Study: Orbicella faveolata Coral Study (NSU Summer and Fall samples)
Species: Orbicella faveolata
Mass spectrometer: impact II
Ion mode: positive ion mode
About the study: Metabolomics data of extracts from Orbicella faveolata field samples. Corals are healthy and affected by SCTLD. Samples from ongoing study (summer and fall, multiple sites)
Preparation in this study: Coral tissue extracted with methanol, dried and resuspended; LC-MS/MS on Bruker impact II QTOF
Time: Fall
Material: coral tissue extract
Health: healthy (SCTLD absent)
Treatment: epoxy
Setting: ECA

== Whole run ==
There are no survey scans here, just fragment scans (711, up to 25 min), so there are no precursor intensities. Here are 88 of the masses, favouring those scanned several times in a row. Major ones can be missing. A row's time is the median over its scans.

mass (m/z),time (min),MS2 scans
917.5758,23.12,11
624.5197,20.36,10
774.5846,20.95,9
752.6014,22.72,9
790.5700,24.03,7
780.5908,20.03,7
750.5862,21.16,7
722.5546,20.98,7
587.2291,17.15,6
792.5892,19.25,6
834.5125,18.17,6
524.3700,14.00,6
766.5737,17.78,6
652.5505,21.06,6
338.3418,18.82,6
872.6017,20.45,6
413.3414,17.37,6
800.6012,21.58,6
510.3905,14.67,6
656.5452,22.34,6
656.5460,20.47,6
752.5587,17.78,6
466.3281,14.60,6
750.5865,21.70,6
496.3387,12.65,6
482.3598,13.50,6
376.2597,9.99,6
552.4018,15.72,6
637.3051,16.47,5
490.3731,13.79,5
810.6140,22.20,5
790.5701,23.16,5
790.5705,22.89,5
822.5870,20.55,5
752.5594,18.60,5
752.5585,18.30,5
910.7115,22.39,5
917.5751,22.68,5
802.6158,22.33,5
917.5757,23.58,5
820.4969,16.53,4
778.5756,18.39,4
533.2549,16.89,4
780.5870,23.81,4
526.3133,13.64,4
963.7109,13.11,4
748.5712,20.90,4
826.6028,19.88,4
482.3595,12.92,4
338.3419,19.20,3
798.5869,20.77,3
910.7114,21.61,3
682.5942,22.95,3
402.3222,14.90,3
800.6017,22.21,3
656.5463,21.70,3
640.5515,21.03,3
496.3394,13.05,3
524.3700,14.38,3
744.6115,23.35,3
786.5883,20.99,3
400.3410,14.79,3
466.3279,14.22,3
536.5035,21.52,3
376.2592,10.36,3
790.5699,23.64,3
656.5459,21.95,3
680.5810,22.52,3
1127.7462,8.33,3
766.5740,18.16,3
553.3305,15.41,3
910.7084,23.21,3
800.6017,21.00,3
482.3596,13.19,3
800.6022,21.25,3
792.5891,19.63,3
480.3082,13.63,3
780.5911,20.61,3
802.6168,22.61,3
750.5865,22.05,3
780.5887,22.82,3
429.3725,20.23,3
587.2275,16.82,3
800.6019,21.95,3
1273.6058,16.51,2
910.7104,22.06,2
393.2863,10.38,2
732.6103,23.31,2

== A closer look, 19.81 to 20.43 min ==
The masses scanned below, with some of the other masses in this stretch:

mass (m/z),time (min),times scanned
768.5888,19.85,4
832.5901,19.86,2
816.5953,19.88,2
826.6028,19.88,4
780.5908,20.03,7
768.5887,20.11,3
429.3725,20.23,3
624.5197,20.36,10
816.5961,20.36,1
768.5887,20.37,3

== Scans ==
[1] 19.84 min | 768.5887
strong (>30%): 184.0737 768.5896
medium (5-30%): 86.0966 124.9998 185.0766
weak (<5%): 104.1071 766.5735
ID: ether phosphatidylcholine; PC O-36:4; C44H82NO7P; [M+H]+.
Assigned peaks: m/z 768.5896 C44H83NO7P+ precursor | m/z 124.9998 C2H6O4P+ | m/z 86.0966 C5H12N+

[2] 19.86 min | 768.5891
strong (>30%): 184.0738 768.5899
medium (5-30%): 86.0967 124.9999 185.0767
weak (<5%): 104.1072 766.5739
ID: Level 3: PC O-36:4 | C44H82NO7P | [M+H]+.
Assigned peaks: m/z 768.5899 C44H83NO7P+ precursor | m/z 124.9999 C2H6O4P+ | m/z 86.0967 C5H12N+

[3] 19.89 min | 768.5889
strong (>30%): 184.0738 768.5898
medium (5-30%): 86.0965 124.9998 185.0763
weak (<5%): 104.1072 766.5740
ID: [M+H]+ of PC O-36:4, C44H82NO7P (rule-based lipid annotation).
Assigned peaks: m/z 768.5898 C44H83NO7P+ precursor | m/z 124.9998 C2H6O4P+ | m/z 86.0965 C5H12N+

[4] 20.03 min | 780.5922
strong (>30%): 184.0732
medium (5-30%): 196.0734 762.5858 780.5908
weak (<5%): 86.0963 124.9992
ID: Precursor ion composition C45H83NO7P+; no structure assigned.
Assigned peaks: m/z 780.5908 C45H83NO7P+ precursor | m/z 196.0734 C6H15NO4P+

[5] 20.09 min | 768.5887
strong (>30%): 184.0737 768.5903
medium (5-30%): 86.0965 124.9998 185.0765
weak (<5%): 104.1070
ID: [M+H]+ of PC O-36:4, C44H82NO7P (rule-based lipid annotation).
Assigned peaks: m/z 768.5903 C44H83NO7P+ precursor | m/z 124.9998 C2H6O4P+ | m/z 86.0965 C5H12N+

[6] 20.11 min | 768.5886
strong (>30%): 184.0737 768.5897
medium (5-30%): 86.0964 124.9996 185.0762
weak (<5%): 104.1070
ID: [M+H]+ of PC O-36:4, C44H82NO7P (rule-based lipid annotation).
Assigned peaks: m/z 768.5897 C44H83NO7P+ precursor | m/z 124.9996 C2H6O4P+ | m/z 86.0964 C5H12N+

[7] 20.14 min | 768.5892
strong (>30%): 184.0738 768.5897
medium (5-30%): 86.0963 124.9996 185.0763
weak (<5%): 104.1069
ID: [M+H]+ of PC O-36:4, C44H82NO7P (rule-based lipid annotation). Sum composition; the individual chains are not resolved.
Assigned peaks: m/z 768.5897 C44H83NO7P+ precursor | m/z 124.9996 C2H6O4P+ | m/z 86.0963 C5H12N+

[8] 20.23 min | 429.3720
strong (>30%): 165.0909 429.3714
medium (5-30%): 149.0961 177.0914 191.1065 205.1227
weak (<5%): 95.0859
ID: Composition C29H49O2+; not identified further.
Assigned peaks: m/z 429.3714 C29H49O2+ precursor | m/z 205.1227 C13H17O2+ | m/z 191.1065 C12H15O2+ | m/z 177.0914 C11H13O2+ | m/z 165.0909 C10H13O2+ | m/z 149.0961 C10H13O+

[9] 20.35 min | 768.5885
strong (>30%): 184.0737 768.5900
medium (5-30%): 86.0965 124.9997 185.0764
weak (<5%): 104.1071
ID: Lipid: PC O-36:4 (C44H82NO7P, [M+H]+).
Assigned peaks: m/z 768.5900 C44H83NO7P+ precursor | m/z 124.9997 C2H6O4P+ | m/z 86.0965 C5H12N+

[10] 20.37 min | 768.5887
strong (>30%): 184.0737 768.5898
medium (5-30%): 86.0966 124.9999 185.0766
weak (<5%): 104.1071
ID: [M+H]+ of PC O-36:4, C44H82NO7P (rule-based lipid annotation). Only the total of carbons and double bonds is known.
Assigned peaks: m/z 768.5898 C44H83NO7P+ precursor | m/z 124.9999 C2H6O4P+ | m/z 86.0966 C5H12N+

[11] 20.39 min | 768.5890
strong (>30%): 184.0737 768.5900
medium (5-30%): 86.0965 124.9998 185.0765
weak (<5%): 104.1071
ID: Lipid: PC O-36:4 (C44H82NO7P, [M+H]+).
Assigned peaks: m/z 768.5900 C44H83NO7P+ precursor | m/z 124.9998 C2H6O4P+ | m/z 86.0965 C5H12N+

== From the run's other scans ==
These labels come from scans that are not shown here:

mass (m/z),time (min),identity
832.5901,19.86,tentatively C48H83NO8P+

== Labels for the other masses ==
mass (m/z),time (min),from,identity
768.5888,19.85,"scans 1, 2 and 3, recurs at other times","PC O-36:4, C44H82NO7P [M+H]+ (perhaps background, or a peak's tail)"
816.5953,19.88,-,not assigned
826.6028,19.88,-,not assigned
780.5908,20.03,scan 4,C45H83NO7P+
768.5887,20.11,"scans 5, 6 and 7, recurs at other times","PC O-36:4, C44H82NO7P [M+H]+ (perhaps background, or a peak's tail)"
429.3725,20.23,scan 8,C29H49O2+
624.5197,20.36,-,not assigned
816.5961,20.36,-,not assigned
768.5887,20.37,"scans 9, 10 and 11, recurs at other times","PC O-36:4, C44H82NO7P [M+H]+ (perhaps background, or a peak's tail)"